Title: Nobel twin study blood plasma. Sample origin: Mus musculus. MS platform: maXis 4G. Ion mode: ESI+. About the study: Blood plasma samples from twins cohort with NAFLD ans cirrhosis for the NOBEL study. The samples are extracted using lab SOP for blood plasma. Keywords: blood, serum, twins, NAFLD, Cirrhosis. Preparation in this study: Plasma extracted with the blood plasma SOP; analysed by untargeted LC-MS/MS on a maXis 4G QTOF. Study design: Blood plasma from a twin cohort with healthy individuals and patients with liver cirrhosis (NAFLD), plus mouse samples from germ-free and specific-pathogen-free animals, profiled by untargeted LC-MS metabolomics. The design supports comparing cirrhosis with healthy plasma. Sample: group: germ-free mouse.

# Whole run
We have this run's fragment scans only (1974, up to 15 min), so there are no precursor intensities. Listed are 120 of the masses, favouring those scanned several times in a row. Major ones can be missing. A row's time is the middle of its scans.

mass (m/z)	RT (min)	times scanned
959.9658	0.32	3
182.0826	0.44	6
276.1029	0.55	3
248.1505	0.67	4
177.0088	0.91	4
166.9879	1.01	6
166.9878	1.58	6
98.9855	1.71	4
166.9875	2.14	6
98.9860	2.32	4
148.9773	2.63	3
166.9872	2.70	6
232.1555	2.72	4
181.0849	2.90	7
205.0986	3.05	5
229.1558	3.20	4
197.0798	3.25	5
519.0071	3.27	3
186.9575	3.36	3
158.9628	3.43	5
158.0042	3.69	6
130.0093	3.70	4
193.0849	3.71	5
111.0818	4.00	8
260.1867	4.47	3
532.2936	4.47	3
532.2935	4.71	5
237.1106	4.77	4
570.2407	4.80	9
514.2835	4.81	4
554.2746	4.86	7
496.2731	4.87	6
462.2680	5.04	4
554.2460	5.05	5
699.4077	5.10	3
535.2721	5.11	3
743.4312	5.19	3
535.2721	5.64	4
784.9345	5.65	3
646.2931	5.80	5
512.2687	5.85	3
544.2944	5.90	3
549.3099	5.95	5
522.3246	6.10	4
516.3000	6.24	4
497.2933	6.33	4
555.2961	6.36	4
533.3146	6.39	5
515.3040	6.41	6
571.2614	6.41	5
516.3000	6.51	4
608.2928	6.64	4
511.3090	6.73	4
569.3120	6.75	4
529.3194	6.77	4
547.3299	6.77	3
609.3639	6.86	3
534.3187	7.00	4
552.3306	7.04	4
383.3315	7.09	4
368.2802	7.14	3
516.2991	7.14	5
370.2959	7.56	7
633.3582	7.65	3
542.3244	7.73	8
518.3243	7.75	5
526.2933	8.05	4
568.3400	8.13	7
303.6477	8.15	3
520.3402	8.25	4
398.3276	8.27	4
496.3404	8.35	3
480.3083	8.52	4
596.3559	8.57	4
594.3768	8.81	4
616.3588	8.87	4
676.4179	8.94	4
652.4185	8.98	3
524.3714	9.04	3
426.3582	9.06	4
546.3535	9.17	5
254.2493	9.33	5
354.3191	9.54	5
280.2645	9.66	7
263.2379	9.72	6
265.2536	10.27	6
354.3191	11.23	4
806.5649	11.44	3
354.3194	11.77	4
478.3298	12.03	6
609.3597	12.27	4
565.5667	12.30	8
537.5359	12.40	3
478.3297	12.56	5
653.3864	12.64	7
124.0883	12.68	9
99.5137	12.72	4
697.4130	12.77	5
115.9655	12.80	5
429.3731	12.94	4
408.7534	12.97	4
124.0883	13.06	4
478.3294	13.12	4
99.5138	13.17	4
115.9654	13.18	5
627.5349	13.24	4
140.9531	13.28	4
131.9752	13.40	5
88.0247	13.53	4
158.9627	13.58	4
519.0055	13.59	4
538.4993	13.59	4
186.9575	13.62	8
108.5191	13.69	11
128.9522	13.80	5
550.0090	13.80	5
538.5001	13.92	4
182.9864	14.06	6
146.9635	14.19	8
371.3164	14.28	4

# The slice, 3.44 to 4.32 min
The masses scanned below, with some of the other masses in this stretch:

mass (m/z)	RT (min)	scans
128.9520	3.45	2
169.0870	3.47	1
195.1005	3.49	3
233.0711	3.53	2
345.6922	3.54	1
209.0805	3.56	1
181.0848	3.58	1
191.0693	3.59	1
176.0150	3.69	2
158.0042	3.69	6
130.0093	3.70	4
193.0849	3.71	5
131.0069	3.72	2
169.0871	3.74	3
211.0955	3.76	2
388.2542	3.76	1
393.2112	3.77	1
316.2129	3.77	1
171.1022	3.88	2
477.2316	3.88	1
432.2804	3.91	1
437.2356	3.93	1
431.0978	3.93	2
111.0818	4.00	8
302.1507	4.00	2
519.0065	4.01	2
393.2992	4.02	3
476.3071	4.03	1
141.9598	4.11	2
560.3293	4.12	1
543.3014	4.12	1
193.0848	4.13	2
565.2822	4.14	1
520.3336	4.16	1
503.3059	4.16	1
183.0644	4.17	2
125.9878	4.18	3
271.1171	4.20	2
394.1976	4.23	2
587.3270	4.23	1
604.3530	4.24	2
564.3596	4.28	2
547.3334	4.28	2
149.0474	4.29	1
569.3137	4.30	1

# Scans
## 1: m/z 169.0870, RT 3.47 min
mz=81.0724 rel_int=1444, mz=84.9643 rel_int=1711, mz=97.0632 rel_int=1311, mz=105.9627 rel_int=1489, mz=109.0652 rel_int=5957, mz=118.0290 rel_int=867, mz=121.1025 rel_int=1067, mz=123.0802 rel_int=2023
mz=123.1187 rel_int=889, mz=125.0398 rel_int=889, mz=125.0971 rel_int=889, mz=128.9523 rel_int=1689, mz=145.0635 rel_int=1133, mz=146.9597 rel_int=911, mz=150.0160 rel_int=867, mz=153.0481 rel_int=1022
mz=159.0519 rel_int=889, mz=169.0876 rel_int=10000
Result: Composition C9H13O3+; not identified further. This scan alone may not settle the call.

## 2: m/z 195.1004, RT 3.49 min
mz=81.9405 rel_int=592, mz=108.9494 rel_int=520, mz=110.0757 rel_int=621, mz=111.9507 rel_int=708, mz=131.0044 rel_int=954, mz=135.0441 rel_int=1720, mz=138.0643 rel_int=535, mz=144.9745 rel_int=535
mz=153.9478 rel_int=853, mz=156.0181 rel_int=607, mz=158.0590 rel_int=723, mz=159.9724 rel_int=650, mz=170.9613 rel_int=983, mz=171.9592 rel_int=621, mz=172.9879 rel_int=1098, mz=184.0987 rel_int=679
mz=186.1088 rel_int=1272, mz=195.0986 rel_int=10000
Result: No formula scored well. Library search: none.

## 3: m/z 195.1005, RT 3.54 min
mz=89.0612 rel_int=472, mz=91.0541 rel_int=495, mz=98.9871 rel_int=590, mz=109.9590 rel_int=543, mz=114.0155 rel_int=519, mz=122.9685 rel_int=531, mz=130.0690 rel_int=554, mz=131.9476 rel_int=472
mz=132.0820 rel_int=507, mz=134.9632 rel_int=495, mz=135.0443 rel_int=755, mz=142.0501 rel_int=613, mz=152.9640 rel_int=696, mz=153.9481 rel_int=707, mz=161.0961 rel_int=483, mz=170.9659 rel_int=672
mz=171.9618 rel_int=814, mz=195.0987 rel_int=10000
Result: Fragments with one fitting formula: 91.0541 C7H7+, 89.0612 C4H9O2+. Often a marker: 91.0541 (benzyl or tropylium), 89.0612 (polyethylene glycol unit); isomers are possible. No formula scored well. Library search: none.

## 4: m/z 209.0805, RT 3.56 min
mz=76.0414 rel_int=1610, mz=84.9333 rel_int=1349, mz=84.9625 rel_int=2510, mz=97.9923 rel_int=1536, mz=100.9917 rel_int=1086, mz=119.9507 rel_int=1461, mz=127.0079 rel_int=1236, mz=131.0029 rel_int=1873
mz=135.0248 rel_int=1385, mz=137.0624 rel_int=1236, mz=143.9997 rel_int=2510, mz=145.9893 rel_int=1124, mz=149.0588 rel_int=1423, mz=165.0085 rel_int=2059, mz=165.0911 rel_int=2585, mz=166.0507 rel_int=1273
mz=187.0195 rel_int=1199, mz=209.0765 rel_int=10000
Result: Precursor loses CO2 to 165.0911. No formula scored well. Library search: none.

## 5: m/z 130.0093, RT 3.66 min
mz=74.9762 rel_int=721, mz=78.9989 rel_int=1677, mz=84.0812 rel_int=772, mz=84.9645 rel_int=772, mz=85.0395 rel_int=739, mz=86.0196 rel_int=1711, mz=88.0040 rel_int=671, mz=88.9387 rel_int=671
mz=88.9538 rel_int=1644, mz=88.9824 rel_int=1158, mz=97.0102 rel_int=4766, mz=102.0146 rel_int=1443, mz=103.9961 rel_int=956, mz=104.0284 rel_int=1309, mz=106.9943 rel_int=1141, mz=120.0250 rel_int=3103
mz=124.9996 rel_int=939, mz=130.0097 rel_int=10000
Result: Precursor loses CO to 102.0146, CO2 to 86.0196. No formula scored well. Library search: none.

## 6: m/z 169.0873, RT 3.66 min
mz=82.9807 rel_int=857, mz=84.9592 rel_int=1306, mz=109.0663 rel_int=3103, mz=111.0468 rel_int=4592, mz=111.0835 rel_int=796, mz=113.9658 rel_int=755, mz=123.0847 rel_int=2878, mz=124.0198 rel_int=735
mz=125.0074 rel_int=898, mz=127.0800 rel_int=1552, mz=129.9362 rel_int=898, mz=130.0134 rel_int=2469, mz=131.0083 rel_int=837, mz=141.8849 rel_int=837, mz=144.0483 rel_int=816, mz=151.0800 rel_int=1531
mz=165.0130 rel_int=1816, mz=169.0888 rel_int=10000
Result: Precursor loses C2H4O2 to 109.0663. Fragments with one fitting formula: 109.0663 C7H9O+. No formula scored well. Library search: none.

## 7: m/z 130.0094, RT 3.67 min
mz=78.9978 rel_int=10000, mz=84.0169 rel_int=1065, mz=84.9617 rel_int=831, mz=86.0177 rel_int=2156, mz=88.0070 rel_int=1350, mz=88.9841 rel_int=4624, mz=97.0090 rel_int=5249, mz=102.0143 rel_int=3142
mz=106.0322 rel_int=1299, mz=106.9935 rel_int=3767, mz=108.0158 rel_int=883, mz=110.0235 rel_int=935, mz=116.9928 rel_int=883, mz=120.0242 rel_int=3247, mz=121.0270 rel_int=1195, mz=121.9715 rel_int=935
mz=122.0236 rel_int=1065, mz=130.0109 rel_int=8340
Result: Precursor loses CO to 102.0143. No formula scored well. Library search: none.

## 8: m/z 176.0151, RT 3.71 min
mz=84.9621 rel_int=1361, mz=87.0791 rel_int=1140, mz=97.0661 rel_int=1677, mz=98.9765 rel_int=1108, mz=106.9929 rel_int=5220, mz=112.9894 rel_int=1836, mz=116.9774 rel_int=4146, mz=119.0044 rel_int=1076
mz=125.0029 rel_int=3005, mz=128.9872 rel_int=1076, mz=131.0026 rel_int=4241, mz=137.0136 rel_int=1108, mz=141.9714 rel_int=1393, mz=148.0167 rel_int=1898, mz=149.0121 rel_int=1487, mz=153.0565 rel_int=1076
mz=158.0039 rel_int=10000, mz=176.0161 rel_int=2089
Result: No formula scored well. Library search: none.

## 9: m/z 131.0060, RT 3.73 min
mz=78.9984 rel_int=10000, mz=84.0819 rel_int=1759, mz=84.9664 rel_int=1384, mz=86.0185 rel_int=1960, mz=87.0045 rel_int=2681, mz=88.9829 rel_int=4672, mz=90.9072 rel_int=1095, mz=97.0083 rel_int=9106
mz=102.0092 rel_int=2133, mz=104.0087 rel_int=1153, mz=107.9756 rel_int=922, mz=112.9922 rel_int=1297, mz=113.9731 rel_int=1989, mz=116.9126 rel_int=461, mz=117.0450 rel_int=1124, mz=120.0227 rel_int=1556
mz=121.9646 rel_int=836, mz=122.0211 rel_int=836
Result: No formula scored well. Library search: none.

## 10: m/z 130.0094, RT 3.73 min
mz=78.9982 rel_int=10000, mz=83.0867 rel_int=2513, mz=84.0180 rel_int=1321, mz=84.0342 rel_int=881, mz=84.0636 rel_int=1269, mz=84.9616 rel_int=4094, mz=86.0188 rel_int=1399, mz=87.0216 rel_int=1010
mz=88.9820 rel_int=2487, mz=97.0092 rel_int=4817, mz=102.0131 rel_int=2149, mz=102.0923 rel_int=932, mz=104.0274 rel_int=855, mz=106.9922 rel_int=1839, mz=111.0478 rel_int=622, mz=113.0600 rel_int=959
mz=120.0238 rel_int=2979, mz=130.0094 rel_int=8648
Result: No formula scored well. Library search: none.

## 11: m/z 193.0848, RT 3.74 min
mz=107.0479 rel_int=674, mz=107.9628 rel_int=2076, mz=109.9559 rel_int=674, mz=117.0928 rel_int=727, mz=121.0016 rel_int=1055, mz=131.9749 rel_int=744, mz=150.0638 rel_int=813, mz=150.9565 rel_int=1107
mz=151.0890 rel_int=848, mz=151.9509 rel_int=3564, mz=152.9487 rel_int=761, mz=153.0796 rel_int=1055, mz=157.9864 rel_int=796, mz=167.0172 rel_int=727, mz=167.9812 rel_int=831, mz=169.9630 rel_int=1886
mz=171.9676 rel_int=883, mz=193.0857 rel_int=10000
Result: Tentative composition C11H13O3+. This scan alone may not settle the call.

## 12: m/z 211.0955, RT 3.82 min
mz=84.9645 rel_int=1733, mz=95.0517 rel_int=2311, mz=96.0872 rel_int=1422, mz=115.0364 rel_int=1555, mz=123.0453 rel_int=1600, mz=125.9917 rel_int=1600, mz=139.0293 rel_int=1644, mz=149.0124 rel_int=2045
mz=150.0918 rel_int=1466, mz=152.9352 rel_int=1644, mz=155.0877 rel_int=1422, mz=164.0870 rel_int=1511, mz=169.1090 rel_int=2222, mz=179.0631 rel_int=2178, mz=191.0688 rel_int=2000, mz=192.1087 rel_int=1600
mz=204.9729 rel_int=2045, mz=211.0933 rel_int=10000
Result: No formula scored well. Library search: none.

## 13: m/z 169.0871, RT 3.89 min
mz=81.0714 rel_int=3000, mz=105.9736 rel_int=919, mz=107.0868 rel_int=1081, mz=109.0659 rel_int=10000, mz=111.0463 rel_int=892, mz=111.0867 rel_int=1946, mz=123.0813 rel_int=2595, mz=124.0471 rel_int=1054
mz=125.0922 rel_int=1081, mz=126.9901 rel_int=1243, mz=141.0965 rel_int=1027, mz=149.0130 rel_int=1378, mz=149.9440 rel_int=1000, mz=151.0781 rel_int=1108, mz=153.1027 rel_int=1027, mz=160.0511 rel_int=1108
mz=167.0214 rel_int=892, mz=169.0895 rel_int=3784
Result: Composition C9H13O3+; not identified further. This scan alone may not settle the call.

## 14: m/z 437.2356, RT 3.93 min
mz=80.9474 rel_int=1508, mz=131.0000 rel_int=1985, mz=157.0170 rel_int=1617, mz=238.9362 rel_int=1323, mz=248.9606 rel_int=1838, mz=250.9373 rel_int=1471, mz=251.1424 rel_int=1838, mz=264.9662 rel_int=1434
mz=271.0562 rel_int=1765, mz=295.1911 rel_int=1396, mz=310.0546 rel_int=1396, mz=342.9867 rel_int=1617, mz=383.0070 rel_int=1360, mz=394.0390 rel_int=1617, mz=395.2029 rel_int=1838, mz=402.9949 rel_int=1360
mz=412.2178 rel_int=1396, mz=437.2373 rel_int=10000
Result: Tentative composition C18H38NaO10+. This ion alone may not settle the call. Some main peaks are unassigned, so the spectrum may be mixed.

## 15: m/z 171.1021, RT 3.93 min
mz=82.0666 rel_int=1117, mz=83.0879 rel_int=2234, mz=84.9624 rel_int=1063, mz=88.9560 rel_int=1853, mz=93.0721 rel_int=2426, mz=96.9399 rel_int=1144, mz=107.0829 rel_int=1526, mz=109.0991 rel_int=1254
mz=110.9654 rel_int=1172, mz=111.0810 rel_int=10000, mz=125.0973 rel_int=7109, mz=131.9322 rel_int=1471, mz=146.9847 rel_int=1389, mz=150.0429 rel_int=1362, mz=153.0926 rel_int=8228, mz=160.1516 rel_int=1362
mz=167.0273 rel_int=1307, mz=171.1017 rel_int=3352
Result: Likely formula C9H14O3 ([M+H]+, ion C9H15O3+). (p = 0.83).
Annotated peaks: 171.1017 precursor; 153.0926 C9H13O2+; 125.0973 C8H13O+; 111.0810 C7H11O+

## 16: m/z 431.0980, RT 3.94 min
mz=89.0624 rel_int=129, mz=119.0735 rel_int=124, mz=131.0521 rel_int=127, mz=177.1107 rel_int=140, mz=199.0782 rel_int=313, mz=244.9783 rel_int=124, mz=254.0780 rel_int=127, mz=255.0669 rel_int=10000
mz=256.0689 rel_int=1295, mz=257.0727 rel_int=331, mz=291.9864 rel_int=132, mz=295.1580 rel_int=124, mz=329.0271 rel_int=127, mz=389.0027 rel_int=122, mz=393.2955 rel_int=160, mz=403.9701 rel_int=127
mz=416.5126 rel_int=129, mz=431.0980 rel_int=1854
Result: Tentative composition C21H19O10+. This scan alone may not settle the call. (p = 0.87).
Annotated peaks: 431.0980 precursor; 255.0669 C15H11O4+

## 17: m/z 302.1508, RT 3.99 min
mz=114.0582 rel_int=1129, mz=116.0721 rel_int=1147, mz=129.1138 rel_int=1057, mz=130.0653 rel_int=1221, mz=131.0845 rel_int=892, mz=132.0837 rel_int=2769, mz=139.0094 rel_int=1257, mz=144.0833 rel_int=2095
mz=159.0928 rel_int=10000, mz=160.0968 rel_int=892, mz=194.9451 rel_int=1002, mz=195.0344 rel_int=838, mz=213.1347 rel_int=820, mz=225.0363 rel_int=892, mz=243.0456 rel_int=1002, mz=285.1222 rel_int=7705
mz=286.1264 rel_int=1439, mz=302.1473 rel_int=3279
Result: Likely formula C16H19N3O3 ([M+H]+, ion C16H20N3O3+).

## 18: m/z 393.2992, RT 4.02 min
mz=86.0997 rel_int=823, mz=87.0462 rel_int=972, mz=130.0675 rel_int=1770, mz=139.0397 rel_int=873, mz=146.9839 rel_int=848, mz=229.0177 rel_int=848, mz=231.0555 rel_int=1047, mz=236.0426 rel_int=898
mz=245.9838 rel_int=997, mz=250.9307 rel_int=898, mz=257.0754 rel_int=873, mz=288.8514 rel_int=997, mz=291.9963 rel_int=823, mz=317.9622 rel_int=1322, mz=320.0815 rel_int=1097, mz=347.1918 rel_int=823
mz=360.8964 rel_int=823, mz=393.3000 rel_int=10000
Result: Tentative composition C22H42NaO4+. This ion alone may not settle the call.

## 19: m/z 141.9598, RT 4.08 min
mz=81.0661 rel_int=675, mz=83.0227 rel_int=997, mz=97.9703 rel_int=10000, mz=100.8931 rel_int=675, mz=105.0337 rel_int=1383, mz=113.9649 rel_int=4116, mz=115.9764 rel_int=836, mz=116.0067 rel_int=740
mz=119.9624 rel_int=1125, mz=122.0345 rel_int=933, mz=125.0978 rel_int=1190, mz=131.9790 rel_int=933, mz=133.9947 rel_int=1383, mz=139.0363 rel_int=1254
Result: Likely inorganic or metal-containing ion. (p = 0.80)

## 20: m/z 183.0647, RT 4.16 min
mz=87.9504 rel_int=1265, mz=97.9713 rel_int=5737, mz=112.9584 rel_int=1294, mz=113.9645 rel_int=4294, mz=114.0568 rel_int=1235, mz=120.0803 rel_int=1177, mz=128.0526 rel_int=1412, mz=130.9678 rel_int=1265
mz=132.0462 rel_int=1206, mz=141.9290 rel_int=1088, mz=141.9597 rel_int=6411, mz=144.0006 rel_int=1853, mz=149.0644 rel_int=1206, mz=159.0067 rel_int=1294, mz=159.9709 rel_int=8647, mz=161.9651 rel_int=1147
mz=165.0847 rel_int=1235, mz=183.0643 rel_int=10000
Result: Likely inorganic or metal-containing ion. This scan alone may not settle the call. (p = 0.76)

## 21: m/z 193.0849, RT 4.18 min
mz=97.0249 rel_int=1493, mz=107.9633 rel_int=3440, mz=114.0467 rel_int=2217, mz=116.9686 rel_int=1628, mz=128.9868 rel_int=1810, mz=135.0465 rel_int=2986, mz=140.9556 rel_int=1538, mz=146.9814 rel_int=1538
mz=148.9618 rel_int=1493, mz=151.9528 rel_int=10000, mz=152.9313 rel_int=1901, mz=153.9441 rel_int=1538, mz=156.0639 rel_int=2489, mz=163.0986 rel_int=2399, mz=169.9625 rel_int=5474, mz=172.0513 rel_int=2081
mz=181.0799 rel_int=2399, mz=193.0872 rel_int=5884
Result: Likely inorganic or metal-containing ion. This scan alone may not settle the call. (p = 0.77)

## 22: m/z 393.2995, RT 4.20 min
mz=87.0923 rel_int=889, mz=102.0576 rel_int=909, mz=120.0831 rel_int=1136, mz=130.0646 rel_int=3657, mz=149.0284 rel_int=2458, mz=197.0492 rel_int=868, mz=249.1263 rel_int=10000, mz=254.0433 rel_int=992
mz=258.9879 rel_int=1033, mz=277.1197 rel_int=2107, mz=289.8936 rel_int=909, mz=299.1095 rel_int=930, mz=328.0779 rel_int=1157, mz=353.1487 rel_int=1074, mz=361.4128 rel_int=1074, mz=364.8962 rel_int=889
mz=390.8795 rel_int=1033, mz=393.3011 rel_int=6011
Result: Tentative composition C22H42NaO4+. This ion alone may not settle the call. Some main peaks are unassigned, so the spectrum may be mixed.

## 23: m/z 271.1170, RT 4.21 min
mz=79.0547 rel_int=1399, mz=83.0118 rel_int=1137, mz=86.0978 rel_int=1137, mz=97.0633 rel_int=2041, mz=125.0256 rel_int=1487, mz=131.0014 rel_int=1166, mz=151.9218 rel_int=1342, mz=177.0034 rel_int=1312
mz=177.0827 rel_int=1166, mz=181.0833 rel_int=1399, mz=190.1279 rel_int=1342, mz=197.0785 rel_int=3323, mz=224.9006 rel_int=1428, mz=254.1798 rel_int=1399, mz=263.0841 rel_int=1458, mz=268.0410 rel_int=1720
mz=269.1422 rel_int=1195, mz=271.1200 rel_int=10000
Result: Fragments with one fitting formula: 86.0978 C5H12N+, 79.0547 C6H7+. Often a marker: 86.0978 (leucine or isoleucine immonium); isomers are possible. No formula scored well. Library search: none.

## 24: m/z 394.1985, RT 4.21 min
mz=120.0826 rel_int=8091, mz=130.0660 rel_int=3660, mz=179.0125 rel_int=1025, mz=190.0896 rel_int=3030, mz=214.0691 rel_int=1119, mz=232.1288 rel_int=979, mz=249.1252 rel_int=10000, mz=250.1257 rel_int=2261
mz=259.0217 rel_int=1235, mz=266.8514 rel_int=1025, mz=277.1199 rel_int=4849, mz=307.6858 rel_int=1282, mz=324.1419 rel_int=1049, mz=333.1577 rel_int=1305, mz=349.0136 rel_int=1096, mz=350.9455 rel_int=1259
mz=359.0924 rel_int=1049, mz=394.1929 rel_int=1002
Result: Likely formula C19H27N3O6 ([M+H]+, ion C19H28N3O6+).

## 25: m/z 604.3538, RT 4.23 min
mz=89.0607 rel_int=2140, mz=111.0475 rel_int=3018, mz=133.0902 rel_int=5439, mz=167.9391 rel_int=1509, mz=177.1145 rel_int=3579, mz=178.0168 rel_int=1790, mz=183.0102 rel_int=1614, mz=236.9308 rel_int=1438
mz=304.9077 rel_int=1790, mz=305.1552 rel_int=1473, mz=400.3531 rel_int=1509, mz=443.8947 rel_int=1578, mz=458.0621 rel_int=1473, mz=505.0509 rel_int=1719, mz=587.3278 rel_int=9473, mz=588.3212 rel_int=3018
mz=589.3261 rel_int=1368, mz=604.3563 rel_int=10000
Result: Composition C26H54NO14+; not identified further. This scan alone may not settle the call.

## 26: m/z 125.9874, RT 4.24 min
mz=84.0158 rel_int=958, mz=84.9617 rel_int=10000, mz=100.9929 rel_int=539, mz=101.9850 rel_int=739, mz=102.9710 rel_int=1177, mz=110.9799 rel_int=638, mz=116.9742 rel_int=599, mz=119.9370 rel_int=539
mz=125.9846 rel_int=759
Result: Likely inorganic or metal-containing ion. (p = 0.80)

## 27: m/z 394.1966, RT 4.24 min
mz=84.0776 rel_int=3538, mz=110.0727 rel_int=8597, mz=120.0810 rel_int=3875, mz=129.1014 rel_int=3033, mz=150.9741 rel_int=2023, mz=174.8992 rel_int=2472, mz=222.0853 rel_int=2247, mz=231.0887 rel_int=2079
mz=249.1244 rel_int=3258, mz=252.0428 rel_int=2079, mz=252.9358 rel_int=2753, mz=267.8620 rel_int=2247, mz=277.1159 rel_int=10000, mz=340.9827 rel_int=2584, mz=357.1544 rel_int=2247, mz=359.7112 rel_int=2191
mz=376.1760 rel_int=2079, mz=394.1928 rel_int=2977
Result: Tentative composition C19H28N3O6+. This scan alone may not settle the call.

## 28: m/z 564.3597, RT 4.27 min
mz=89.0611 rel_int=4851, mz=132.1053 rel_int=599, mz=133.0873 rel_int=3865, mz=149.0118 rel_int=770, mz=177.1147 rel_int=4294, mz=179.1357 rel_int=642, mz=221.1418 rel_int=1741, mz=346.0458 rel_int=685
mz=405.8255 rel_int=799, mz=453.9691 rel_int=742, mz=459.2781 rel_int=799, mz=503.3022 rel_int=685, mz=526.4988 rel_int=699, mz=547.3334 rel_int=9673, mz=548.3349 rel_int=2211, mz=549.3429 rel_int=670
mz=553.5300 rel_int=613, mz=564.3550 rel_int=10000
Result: Fragments with one fitting formula: 133.0873 C6H13O3+, 89.0611 C4H9O2+. Often a marker: 133.0873 (polyethylene glycol unit), 89.0611 (polyethylene glycol unit); isomers are possible. No formula scored well. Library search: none.

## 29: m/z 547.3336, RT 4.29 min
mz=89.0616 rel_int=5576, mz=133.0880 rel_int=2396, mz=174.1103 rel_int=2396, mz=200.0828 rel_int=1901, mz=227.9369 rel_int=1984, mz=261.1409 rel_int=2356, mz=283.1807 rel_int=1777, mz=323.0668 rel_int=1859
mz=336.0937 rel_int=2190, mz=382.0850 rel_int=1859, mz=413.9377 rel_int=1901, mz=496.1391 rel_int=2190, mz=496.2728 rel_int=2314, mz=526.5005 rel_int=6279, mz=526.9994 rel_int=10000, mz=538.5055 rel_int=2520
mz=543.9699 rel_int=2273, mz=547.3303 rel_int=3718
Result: Tentative composition C24H51O13+. Some main peaks are unassigned, so the spectrum may be mixed.

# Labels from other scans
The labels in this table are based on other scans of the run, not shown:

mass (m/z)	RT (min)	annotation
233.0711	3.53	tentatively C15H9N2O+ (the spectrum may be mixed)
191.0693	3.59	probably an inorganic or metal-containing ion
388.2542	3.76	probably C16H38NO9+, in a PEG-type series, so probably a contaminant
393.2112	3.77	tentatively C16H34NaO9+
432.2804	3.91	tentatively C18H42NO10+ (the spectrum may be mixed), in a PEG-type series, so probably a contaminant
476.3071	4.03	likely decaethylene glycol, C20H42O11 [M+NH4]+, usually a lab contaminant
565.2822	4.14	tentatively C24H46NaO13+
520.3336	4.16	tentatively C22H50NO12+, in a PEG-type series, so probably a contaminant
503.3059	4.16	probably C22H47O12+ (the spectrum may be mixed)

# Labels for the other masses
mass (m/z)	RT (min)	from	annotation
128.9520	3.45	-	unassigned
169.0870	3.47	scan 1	probably C9H13O3+
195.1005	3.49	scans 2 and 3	unassigned
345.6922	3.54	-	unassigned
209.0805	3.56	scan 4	unassigned
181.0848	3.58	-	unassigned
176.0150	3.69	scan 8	unassigned
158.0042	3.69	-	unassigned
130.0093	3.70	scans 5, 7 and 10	unassigned
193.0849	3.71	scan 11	tentatively C11H13O3+
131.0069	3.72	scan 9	unassigned
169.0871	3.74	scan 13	probably C9H13O3+
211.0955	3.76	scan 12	unassigned
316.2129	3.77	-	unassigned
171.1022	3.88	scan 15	probably C9H14O3 [M+H]+
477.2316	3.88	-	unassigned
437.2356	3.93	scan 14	tentatively C18H38NaO10+ (the spectrum may be mixed)
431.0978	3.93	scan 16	tentatively C21H19O10+
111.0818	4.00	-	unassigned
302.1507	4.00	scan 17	probably C16H19N3O3 [M+H]+
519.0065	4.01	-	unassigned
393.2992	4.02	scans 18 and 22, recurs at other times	tentatively C22H42NaO4+ (perhaps background, or a peak's tail)
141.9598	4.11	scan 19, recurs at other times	probably an inorganic or metal-containing ion (perhaps background, or a peak's tail)
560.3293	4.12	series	probably an ethoxylated polymer, one of a series with steps of C2H4O
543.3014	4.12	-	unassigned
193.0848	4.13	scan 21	probably an inorganic or metal-containing ion
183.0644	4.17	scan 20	probably an inorganic or metal-containing ion
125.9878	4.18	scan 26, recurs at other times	probably an inorganic or metal-containing ion (perhaps background, or a peak's tail)
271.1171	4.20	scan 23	unassigned
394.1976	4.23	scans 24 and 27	probably C19H27N3O6 [M+H]+
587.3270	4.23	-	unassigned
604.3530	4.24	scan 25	probably C26H54NO14+, in a PEG-type series, so probably a contaminant
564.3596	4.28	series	probably an ethoxylated polymer, one of a series with steps of C2H4O
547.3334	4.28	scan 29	tentatively C24H51O13+ (the spectrum may be mixed)
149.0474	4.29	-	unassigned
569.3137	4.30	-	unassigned